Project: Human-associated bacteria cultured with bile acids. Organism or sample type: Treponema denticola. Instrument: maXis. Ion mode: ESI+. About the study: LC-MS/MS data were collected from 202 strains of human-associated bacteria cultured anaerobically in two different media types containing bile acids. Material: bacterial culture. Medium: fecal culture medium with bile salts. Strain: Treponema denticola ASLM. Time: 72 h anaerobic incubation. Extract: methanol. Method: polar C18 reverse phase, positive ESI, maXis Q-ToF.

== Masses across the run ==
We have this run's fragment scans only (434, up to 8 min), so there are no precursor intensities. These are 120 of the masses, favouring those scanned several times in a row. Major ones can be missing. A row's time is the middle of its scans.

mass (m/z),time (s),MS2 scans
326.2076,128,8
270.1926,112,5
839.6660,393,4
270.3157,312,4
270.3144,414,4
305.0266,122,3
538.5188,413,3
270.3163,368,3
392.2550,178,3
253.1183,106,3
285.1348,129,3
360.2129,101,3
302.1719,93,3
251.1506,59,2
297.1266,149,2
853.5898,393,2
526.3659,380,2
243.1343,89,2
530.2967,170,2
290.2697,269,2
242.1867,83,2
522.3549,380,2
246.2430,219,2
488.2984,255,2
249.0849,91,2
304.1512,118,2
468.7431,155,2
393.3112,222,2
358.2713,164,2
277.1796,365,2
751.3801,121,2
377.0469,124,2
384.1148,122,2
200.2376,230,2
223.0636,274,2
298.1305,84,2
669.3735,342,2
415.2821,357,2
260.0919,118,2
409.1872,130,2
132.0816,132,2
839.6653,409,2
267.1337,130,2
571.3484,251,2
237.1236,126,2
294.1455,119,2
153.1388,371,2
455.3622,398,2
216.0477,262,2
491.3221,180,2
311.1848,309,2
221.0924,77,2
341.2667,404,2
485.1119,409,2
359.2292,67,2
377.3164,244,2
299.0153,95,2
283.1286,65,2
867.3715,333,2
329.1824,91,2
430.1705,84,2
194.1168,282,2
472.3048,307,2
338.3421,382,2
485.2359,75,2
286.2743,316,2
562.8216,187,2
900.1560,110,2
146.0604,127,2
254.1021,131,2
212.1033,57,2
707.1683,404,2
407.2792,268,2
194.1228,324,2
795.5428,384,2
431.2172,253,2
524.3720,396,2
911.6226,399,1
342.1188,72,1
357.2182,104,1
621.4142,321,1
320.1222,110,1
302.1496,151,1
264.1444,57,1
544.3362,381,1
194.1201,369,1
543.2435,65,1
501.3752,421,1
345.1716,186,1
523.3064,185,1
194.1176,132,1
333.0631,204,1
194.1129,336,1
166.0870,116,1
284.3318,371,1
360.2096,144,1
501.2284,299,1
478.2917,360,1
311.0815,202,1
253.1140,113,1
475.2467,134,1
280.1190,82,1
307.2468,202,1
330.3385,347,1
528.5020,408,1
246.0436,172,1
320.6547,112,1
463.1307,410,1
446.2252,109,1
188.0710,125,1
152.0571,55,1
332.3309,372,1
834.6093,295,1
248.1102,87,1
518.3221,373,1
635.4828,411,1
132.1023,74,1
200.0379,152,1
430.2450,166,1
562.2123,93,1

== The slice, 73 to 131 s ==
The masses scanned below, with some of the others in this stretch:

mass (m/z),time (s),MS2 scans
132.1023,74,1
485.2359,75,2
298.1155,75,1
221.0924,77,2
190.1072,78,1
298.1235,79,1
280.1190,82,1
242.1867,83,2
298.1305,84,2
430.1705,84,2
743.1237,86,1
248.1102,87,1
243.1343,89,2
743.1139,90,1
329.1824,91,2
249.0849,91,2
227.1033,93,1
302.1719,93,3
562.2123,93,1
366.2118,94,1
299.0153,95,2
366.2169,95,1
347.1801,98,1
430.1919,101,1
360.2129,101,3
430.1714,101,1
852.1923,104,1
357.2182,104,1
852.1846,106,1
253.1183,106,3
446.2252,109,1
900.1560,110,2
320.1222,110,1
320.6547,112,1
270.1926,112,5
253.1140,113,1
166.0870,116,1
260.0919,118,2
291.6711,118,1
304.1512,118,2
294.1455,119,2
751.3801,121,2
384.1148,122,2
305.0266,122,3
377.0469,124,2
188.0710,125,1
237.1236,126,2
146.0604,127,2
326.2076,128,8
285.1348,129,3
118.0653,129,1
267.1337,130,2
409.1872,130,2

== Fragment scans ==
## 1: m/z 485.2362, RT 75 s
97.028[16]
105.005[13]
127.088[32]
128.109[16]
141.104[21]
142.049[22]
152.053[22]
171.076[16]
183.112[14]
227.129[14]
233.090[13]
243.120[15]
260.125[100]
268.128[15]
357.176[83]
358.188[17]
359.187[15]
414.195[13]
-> Tentative composition C20H33N6O8+. A better scan would help confirm this.
Fragment ions: m/z 97.028 C5H5O2+; m/z 142.049 C6H8NO3+; m/z 171.076 C7H11N2O3+; m/z 243.120 C8H15N6O3+; m/z 260.125 C10H18N3O5+; m/z 357.176 C15H25N4O6+ loss of C5H8N2O2; m/z 359.187 C10H27N6O8+ loss of C10H6

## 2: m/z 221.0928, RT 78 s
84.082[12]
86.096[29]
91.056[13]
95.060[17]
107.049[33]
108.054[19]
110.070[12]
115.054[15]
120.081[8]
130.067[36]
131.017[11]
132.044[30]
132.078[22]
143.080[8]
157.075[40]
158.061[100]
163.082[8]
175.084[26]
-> Tentatively Oxindolylalanine, NC(CC1C(=O)Nc2ccccc21)C(=O)O (C11H12N2O3, [M+H]+).
Structure candidates for C11H12N2O3 [M+H]+, most likely first: Oxindolylalanine, NC(CC1C(=O)Nc2ccccc21)C(=O)O (0.52); something else (0.48)
Fragment ions: m/z 95.060 C5H7N2+ loss of C6H6O3; m/z 107.049 C7H7O+ loss of C4H6N2O2; m/z 115.054 C9H7+ loss of C2H6N2O3; m/z 120.081 C8H10N+ loss of C3H3NO3; m/z 157.075 C10H9N2+ loss of CH2O2 + H2O; m/z 158.061 C10H8NO+ loss of CH5NO2

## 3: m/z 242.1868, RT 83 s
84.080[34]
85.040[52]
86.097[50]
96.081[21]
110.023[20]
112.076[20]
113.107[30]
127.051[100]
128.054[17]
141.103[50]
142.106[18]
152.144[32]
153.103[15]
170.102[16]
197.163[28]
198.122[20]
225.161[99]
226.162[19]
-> Tentative composition C12H24N3O2+. A better scan would help confirm this.
Structure candidates, most likely first: H-Lys-Leu-OH, CC(C)CC(NC(=O)C(N)CCCCN)C(=O)O as [M+H-H2O]+ (0.28); 3-(4-aminobutyl)-6-(2-methylpropyl)piperazine-2,5-dione, CC(C)CC1NC(=O)C(CCCCN)NC1=O as [M+H]+ (0.05); something else (0.67)
Fragment ions: m/z 84.080 C5H10N+ loss of C7H14N2O2; m/z 85.040 C3H5N2O+ loss of C9H19NO; m/z 86.097 C5H12N+ loss of C7H12N2O2; m/z 96.081 C6H10N+ loss of C6H14N2O2; m/z 110.023 C5H4NO2+; m/z 112.076 C6H10NO+ loss of C6H14N2O; m/z 113.107 C6H13N2+ loss of C6H11NO2; m/z 127.051 C5H7N2O2+ loss of C7H17N; m/z 141.103 C7H13N2O+ loss of C5H11NO; m/z 152.144 C10H18N+ loss of C2H6N2O2; m/z 153.103 C8H13N2O+ loss of C4H11NO; m/z 225.161 C12H21N2O2+ loss of NH3

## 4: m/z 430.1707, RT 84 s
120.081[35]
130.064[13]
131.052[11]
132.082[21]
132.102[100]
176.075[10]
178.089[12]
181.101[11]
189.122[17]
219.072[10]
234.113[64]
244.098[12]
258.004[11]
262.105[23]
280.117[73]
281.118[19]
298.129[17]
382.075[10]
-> Likely formula C19H27NO10 ([M+H]+, ion C19H28NO10+). A better scan would help confirm this.
Fragment ions: m/z 120.081 C8H10N+; m/z 132.102 C6H14NO2+; m/z 181.101 C14H13+; m/z 234.113 C13H16NO3+ loss of C6H12O7; m/z 280.117 C14H18NO5+ loss of C5H10O5; m/z 298.129 C14H20NO6+ loss of C5H8O4

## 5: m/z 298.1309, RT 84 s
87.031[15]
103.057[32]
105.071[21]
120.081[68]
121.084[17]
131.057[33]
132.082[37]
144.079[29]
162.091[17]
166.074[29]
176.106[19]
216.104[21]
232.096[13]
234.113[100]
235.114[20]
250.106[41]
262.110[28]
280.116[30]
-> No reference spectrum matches. Formula: undetermined. Losses from the precursor: 2 H2O to 262.110. By mass alone: 120.081 C8H10N+. Possible markers: 120.081 (phenylalanine immonium).

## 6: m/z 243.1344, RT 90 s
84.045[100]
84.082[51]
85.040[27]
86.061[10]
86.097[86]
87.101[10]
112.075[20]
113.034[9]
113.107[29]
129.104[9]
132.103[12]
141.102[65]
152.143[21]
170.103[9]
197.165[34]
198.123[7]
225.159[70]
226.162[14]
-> Likely formula C11H18N2O4 ([M+H]+, ion C11H19N2O4+).
Fragment ions: m/z 84.045 C4H6NO+ loss of C7H13NO3; m/z 85.040 C3H5N2O+ loss of C8H14O3; m/z 86.061 C4H8NO+ loss of C7H11NO3; m/z 86.097 C5H12N+ loss of C6H7NO4; m/z 112.075 C6H10NO+ loss of C5H9NO3; m/z 113.034 C4H5N2O2+ loss of C7H14O2; m/z 113.107 C6H13N2+ loss of C5H6O4; m/z 132.103 C6H14NO2+ loss of C5H5NO2; m/z 141.102 C7H13N2O+ loss of C4H6O3; m/z 152.143 C10H18N+ loss of CHNO4

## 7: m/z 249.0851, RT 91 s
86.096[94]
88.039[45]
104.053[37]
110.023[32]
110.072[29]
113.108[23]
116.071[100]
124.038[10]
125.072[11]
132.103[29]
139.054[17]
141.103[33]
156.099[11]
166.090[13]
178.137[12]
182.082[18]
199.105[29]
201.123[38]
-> Tentative composition C10H14N2NaO4+. A better scan would help confirm this.
Structure candidates for C10H14N2O4 [M+Na]+, most likely first: Carbidopa, CC(Cc1ccc(O)c(O)c1)(NN)C(=O)O (0.24); Porphobilinogen, NCc1[nH]cc(CCC(=O)O)c1CC(=O)O (0.07); something else (0.69)
Fragment ions: m/z 86.096 C5H12N+ loss of C5H2NNaO4; m/z 88.039 C3H6NO2+ loss of C7H8NNaO2; m/z 110.023 C5H4NO2+ loss of C5H10NNaO2; m/z 113.108 C6H13N2+ loss of C4HNaO4; m/z 116.071 C5H10NO2+ loss of C5H4NNaO2; m/z 141.103 C7H13N2O+ loss of C3HNaO3; m/z 182.082 C9H12NO3+ loss of CH2NNaO

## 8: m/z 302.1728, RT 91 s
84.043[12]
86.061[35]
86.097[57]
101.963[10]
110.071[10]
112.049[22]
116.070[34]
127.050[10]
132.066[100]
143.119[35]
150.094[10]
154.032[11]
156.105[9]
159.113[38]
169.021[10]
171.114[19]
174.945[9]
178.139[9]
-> Tentative composition C13H24N3O5+. A better scan would help confirm this.
Structure candidates for C13H23N3O5 [M+H]+, most likely first: CC(C)CC(NC(=O)CN)C(=O)N1CC(O)CC1C(=O)O (0.13); something else (0.87)
Fragment ions: m/z 86.097 C5H12N+; m/z 110.071 C5H8N3+ loss of C8H16O5; m/z 116.070 C5H10NO2+ loss of C8H14N2O3; m/z 127.050 C5H7N2O2+ loss of C8H17NO3; m/z 132.066 C5H10NO3+ loss of C8H14N2O2; m/z 143.119 C7H15N2O+ loss of C6H9NO4; m/z 159.113 C7H15N2O2+ loss of C6H9NO3; m/z 171.114 C8H15N2O2+ loss of C5H9NO3

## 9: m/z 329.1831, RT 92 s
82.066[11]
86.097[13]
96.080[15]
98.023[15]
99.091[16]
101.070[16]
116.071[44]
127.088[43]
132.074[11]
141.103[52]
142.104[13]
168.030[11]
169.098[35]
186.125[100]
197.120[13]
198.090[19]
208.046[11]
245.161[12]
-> Tentative composition C14H25N4O5+. A better scan would help confirm this.
Structure candidates for C14H24N4O5 [M+H]+, most likely first: Asn-Val-Pro, CC(C)C(NC(=O)C(N)CC(N)=O)C(=O)N1CCCC1C(=O)O (0.26); something else (0.74)
Fragment ions: m/z 82.066 C5H8N+; m/z 86.097 C5H12N+; m/z 96.080 C6H10N+; m/z 98.023 C4H4NO2+; m/z 116.071 C5H10NO2+; m/z 141.103 C7H13N2O+ loss of C7H12N2O4; m/z 168.030 C7H6NO4+ loss of C7H19N3O; m/z 169.098 C8H13N2O2+ loss of C6H12N2O3; m/z 245.161 C10H21N4O3+ loss of C4H4O2

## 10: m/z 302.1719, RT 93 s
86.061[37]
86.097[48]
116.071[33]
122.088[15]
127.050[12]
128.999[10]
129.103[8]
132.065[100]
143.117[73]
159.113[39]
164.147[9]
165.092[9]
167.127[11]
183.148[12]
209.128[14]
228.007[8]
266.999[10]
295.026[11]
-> Tentative composition C13H24N3O5+.
Structure candidates for C13H23N3O5 [M+H]+, most likely first: CC(C)CC(NC(=O)CN)C(=O)N1CC(O)CC1C(=O)O (0.14); something else (0.86)
Fragment ions: m/z 86.061 C4H8NO+; m/z 86.097 C5H12N+; m/z 116.071 C5H10NO2+ loss of C8H14N2O3; m/z 127.050 C5H7N2O2+ loss of C8H17NO3; m/z 129.103 C6H13N2O+ loss of C7H11NO4; m/z 132.065 C5H10NO3+ loss of C8H14N2O2; m/z 159.113 C7H15N2O2+ loss of C6H9NO3; m/z 165.092 C10H13O2+ loss of C3H11N3O3; m/z 209.128 C11H17N2O2+ loss of C2H7NO3

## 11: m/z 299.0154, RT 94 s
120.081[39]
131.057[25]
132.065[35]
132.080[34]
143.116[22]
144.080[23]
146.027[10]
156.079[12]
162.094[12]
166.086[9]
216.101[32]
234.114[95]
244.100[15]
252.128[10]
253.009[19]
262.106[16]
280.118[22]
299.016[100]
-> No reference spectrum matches. Formula: undetermined. Losses from the precursor: CH2O2 to 253.009. By mass alone: 132.065 C5H10NO3+.

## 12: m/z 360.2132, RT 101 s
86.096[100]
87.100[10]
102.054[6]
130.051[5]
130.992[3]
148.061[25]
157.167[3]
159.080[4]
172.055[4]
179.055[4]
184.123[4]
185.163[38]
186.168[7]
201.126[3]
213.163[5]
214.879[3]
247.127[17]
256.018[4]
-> Likely formula C16H29N3O6 ([M+H]+, ion C16H30N3O6+). A better scan would help confirm this.
Structure candidates for C16H29N3O6 [M+H]+, most likely first: Leu-Val-Glu, CC(C)CC(N)C(=O)NC(C(=O)NC(CCC(=O)O)C(=O)O)C(C)C (0.33); Ile-Val-Glu, CCC(C)C(N)C(=O)NC(C(=O)NC(CCC(=O)O)C(=O)O)C(C)C (0.15); Val-Ile-Glu, CCC(C)C(NC(=O)C(N)C(C)C)C(=O)NC(CCC(=O)O)C(=O)O (0.08); Val-Leu-Glu, CC(C)CC(NC(=O)C(N)C(C)C)C(=O)NC(CCC(=O)O)C(=O)O (0.03); something else (0.41)
Fragment ions: m/z 86.096 C5H12N+; m/z 102.054 C4H8NO2+; m/z 130.051 C5H8NO3+; m/z 148.061 C5H10NO4+; m/z 159.080 C11H11O+; m/z 179.055 C6H11O6+ loss of C10H19N3

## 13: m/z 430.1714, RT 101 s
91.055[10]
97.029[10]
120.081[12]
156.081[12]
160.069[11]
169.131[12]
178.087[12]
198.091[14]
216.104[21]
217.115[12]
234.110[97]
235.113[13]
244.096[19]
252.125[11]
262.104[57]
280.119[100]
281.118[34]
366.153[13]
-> Likely formula C19H27NO10 ([M+H]+, ion C19H28NO10+).
Fragment ions: m/z 97.029 C5H5O2+; m/z 120.081 C8H10N+; m/z 156.081 C11H10N+; m/z 178.087 C10H12NO2+; m/z 198.091 C13H12NO+; m/z 252.125 C13H18NO4+ loss of C6H10O6; m/z 280.119 C14H18NO5+ loss of C5H10O5; m/z 281.118 C18H17O3+; m/z 366.153 C18H24NO7+ loss of CH2O2 + H2O

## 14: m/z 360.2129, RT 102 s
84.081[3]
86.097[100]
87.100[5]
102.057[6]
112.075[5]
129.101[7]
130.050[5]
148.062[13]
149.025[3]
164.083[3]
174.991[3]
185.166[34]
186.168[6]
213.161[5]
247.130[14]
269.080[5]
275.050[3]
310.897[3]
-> Likely formula C16H29N3O6 ([M+H]+, ion C16H30N3O6+).
Structure candidates for C16H29N3O6 [M+H]+, most likely first: Leu-Val-Glu, CC(C)CC(N)C(=O)NC(C(=O)NC(CCC(=O)O)C(=O)O)C(C)C (0.18); Ile-Val-Glu, CCC(C)C(N)C(=O)NC(C(=O)NC(CCC(=O)O)C(=O)O)C(C)C (0.09); Val-Leu-Glu, CC(C)CC(NC(=O)C(N)C(C)C)C(=O)NC(CCC(=O)O)C(=O)O (0.04); something else (0.69)
Fragment ions: m/z 86.097 C5H12N+; m/z 112.075 C6H10NO+; m/z 130.050 C5H8NO3+; m/z 185.166 C10H21N2O+ loss of C6H9NO5; m/z 213.161 C11H21N2O2+ loss of C5H9NO4; m/z 247.130 C10H19N2O5+ loss of C6H11NO

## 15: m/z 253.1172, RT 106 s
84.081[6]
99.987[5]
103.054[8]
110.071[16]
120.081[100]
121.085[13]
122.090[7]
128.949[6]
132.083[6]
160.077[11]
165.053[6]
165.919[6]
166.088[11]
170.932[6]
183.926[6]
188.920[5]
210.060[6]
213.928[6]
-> Likely formula C12H16N2O4 ([M+H]+, ion C12H17N2O4+). A better scan would help confirm this.
Structure candidates for C12H16N2O4 [M+H]+, most likely first: H-Phe-Ser-OH, NC(Cc1ccccc1)C(=O)NC(CO)C(=O)O (0.06); Ser-phe, NC(CO)C(=O)NC(Cc1ccccc1)C(=O)O (0.04); something else (0.90)
Fragment ions: m/z 84.081 C5H10N+ loss of C7H7NO4; m/z 103.054 C8H7+ loss of C4H10N2O4; m/z 120.081 C8H10N+ loss of C4H7NO4

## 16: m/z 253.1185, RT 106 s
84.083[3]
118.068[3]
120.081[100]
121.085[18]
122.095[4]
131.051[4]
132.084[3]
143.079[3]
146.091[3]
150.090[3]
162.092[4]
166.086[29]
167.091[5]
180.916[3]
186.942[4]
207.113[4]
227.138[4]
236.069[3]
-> [M+H]+ of C12H16N2O4; a weak lead is Ser-phe, NC(CO)C(=O)NC(Cc1ccccc1)C(=O)O or something close to it.
Fragment ions: m/z 120.081 C8H10N+ loss of C4H7NO4; m/z 166.086 C9H12NO2+ loss of C3H5NO2; m/z 207.113 C11H15N2O2+ loss of CH2O2

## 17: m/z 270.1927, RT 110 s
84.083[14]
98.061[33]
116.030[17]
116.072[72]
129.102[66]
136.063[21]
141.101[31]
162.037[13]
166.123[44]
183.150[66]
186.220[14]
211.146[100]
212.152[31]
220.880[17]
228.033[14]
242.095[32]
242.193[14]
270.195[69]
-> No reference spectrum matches. Formula: undetermined.

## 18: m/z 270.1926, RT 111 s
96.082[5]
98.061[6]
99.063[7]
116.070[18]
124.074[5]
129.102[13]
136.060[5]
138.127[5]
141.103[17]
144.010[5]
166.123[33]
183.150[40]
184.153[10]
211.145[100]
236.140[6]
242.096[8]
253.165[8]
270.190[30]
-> Likely formula C12H23N5O2 ([M+H]+, ion C12H24N5O2+).
Structure candidates for C12H23N5O2 [M+H]+, most likely first: cyclo(L-Leu-Arg), CC(C)CC1NC(=O)C(CCCNC(=N)N)NC1=O (0.39); CCC(C)C1NC(=O)C(CCCNC(=N)N)NC1=O (in silico) (0.06); something else (0.55)
Fragment ions: m/z 96.082 C6H10N+ loss of C6H14N4O2; m/z 98.061 C5H8NO+ loss of C7H16N4O; m/z 116.070 C5H10NO2+ loss of C7H14N4; m/z 129.102 C6H13N2O+ loss of C6H11N3O; m/z 138.127 C9H16N+ loss of C3H8N4O2; m/z 141.103 C7H13N2O+ loss of C5H11N3O; m/z 166.123 C10H16NO+ loss of C2H8N4O; m/z 183.150 C10H19N2O+ loss of C2H5N3O; m/z 211.145 C11H19N2O2+ loss of CH5N3; m/z 270.190 C12H24N5O2+ (precursor)

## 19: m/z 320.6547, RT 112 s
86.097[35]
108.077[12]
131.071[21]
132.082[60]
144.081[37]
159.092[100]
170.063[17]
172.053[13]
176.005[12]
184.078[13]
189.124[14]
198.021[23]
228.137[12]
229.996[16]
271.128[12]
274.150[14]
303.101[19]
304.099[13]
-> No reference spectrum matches. Formula: undetermined. By mass alone: 86.097 C5H12N+. Possible markers: 86.097 (leucine or isoleucine immonium).

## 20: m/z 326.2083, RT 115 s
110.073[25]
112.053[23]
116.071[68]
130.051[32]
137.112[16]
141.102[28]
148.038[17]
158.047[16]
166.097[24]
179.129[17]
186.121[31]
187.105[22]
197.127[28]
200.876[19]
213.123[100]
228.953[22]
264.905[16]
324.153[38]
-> Ion formula C16H28N3O4+; adduct and structure open. A better scan would help confirm this.

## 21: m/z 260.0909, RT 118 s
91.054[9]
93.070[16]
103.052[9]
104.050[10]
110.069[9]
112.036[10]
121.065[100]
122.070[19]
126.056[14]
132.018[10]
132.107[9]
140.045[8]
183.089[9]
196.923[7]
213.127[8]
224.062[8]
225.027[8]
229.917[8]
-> Tentative composition C14H14NO4+.
Fragment ions: m/z 91.054 C7H7+ loss of C7H7NO4; m/z 93.070 C7H9+ loss of C7H5NO4; m/z 104.050 C7H6N+ loss of C7H8O4; m/z 121.065 C8H9O+ loss of C6H5NO3; m/z 126.056 C6H8NO2+ loss of C8H6O2

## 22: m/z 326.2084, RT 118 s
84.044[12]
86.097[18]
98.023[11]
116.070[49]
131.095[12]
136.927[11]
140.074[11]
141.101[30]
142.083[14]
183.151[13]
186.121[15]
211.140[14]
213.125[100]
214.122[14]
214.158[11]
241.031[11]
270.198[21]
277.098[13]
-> Tentative composition C16H28N3O4+.
Structure candidates for C16H27N3O4 [M+H]+, most likely first: Ile-Pro-Pro, CCC(C)C(N)C(=O)N1CCCC1C(=O)N1CCCC1C(=O)O (0.35); Leu-Pro-Pro, CC(C)CC(N)C(=O)N1CCCC1C(=O)N1CCCC1C(=O)O (0.12); something else (0.53)
Fragment ions: m/z 84.044 C4H6NO+; m/z 86.097 C5H12N+; m/z 98.023 C4H4NO2+; m/z 116.070 C5H10NO2+; m/z 213.125 C10H17N2O3+ loss of C6H11NO; m/z 214.122 C14H16NO+; m/z 214.158 C15H20N+

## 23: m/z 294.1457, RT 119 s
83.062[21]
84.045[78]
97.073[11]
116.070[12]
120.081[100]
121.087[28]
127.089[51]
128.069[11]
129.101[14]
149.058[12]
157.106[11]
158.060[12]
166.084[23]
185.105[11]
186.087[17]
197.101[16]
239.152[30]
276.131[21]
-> Likely formula C14H19N3O4 ([M+H]+, ion C14H20N3O4+).

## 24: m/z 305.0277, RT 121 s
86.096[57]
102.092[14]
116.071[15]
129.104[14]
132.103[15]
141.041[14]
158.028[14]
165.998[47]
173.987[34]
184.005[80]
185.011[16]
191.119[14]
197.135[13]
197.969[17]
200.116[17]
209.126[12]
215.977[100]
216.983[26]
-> Tentative composition C10H13N2O5S2+. A better scan would help confirm this.

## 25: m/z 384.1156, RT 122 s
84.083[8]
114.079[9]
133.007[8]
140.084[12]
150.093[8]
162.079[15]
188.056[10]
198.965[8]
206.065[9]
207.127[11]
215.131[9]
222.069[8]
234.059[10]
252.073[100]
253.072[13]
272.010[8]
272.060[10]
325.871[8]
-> Tentatively S-N6-succinyladenosine, O=C(O)CC(Nc1ncnc2c1ncn2C1OC(CO)C(O)C1O)C(=O)O (C14H17N5O8, [M+H]+).
Structure candidates for C14H17N5O8 [M+H]+, most likely first: S-N6-succinyladenosine, O=C(O)CC(Nc1ncnc2c1ncn2C1OC(CO)C(O)C1O)C(=O)O (0.51); something else (0.49)
Fragment ions: m/z 162.079 C9H10N2O+•; m/z 234.059 C6H10N4O6+•; m/z 252.073 C9H10N5O4+ loss of C5H8O4

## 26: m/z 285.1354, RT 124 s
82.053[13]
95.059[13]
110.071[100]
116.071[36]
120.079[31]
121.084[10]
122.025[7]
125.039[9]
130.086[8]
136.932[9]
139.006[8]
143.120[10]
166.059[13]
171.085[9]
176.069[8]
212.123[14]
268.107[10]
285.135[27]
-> Likely formula C15H16N4O2 ([M+H]+, ion C15H17N4O2+). A better scan would help confirm this.
Structure candidates for C15H16N4O2 [M+H]+, most likely first: CYCLO(-HIS-PHE), O=C1NC(Cc2cnc[nH]2)C(=O)NC1Cc1ccccc1 (0.28); something else (0.72)
Fragment ions: m/z 110.071 C5H8N3+ loss of C10H9NO2; m/z 116.071 C5H10NO2+ loss of C10H7N3; m/z 130.086 C6H12NO2+ loss of C9H5N3; m/z 268.107 C15H14N3O2+ loss of NH3; m/z 285.135 C15H17N4O2+ (precursor)

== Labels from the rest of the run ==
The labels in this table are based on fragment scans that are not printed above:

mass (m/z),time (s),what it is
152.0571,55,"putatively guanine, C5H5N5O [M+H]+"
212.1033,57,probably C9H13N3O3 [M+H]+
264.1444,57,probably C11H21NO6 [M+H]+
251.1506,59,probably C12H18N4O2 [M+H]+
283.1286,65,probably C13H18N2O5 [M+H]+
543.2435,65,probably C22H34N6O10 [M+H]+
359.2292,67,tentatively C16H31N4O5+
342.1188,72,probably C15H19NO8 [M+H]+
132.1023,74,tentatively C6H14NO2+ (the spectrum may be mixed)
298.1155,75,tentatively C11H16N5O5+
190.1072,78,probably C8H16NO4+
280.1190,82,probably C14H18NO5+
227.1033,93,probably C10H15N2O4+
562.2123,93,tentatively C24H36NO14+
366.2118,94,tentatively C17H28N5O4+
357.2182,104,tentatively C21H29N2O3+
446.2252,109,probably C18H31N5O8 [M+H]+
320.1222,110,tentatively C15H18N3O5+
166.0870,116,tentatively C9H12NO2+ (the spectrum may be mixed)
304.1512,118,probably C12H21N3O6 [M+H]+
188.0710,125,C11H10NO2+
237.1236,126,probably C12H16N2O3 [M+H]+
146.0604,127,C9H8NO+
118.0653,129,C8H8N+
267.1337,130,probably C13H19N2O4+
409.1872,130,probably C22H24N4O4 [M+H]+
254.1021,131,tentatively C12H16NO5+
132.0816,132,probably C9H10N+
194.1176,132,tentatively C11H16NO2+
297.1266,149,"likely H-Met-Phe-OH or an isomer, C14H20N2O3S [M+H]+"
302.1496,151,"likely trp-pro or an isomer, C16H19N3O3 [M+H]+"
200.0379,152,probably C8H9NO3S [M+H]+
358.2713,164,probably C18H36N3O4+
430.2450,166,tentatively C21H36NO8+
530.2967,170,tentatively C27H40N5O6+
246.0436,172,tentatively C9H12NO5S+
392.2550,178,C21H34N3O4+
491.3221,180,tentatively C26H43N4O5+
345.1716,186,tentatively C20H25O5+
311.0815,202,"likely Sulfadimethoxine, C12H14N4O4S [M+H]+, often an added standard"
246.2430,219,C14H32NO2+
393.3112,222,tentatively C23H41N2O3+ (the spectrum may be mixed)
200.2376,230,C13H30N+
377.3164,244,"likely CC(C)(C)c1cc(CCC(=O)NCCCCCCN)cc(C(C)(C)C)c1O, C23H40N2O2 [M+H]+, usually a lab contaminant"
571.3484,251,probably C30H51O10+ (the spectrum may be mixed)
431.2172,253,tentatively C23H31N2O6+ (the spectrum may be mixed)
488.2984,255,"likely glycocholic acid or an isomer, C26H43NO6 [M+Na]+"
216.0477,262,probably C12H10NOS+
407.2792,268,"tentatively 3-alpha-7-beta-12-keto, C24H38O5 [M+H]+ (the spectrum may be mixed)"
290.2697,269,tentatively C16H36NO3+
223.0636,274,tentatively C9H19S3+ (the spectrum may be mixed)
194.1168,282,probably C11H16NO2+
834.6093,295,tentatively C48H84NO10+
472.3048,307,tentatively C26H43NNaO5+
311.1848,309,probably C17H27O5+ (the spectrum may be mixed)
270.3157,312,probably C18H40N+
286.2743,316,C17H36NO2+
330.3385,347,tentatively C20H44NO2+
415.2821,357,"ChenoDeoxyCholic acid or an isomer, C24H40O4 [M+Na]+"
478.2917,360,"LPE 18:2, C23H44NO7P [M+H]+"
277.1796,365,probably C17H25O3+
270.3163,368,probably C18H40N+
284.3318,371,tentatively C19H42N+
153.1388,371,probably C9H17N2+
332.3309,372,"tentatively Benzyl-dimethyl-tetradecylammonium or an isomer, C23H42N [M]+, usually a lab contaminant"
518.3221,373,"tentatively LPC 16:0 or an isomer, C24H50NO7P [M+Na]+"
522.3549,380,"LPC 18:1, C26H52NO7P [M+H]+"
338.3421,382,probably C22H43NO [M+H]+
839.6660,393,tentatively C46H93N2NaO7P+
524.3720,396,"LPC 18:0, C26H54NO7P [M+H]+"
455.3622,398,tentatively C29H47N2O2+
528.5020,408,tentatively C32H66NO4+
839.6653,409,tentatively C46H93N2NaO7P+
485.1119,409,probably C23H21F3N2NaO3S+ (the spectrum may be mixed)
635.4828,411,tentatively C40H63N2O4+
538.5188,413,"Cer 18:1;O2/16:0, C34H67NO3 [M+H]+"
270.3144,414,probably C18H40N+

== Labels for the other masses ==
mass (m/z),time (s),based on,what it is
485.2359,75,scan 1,tentatively C20H33N6O8+
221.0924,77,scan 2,"tentatively Oxindolylalanine, C11H12N2O3 [M+H]+"
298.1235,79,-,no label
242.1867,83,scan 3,tentatively C12H24N3O2+
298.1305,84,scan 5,no label
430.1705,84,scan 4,probably C19H27NO10 [M+H]+
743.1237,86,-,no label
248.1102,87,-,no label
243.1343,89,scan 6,probably C11H18N2O4 [M+H]+
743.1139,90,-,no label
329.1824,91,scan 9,tentatively C14H25N4O5+
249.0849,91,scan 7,tentatively C10H14N2NaO4+
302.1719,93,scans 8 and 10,tentatively C13H24N3O5+
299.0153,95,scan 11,no label
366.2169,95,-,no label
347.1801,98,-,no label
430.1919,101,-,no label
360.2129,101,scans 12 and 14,probably C16H29N3O6 [M+H]+
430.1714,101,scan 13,probably C19H27NO10 [M+H]+
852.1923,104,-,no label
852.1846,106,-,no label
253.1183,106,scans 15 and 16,"tentatively Ser-phe or an isomer, C12H16N2O4 [M+H]+"
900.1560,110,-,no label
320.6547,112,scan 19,no label
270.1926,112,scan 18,probably C12H23N5O2 [M+H]+
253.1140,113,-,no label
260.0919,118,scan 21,tentatively C14H14NO4+
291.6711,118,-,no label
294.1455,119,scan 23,probably C14H19N3O4 [M+H]+
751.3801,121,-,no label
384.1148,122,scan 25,"tentatively S-N6-succinyladenosine, C14H17N5O8 [M+H]+"
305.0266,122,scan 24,tentatively C10H13N2O5S2+
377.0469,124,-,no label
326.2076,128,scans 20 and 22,probably C16H28N3O4+
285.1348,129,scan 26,probably C15H16N4O2 [M+H]+
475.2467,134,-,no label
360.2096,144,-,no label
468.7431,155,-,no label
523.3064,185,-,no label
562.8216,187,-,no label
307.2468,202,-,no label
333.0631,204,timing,"probably [M+Na]+ of the molecule that gives 311.0815 (likely Sulfadimethoxine), often an added standard"
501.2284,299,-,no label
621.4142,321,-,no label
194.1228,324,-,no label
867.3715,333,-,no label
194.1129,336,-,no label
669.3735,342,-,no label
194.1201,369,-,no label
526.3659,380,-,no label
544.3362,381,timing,probably [M+Na]+ of the molecule that gives 522.3549 (LPC 18:1)
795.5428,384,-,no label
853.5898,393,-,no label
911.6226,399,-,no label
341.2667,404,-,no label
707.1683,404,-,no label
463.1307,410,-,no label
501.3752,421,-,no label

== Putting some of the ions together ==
- At 202 s, 2 masses probably come from one molecule, likely Sulfadimethoxine (C12H14N4O4S), often an added standard: 311.0815 [M+H]+ and 333.0631 [M+Na]+.
- At 380 s, 2 masses probably come from one molecule, LPC 18:1 (C26H52NO7P): 522.3549 [M+H]+ and 544.3362 [M+Na]+.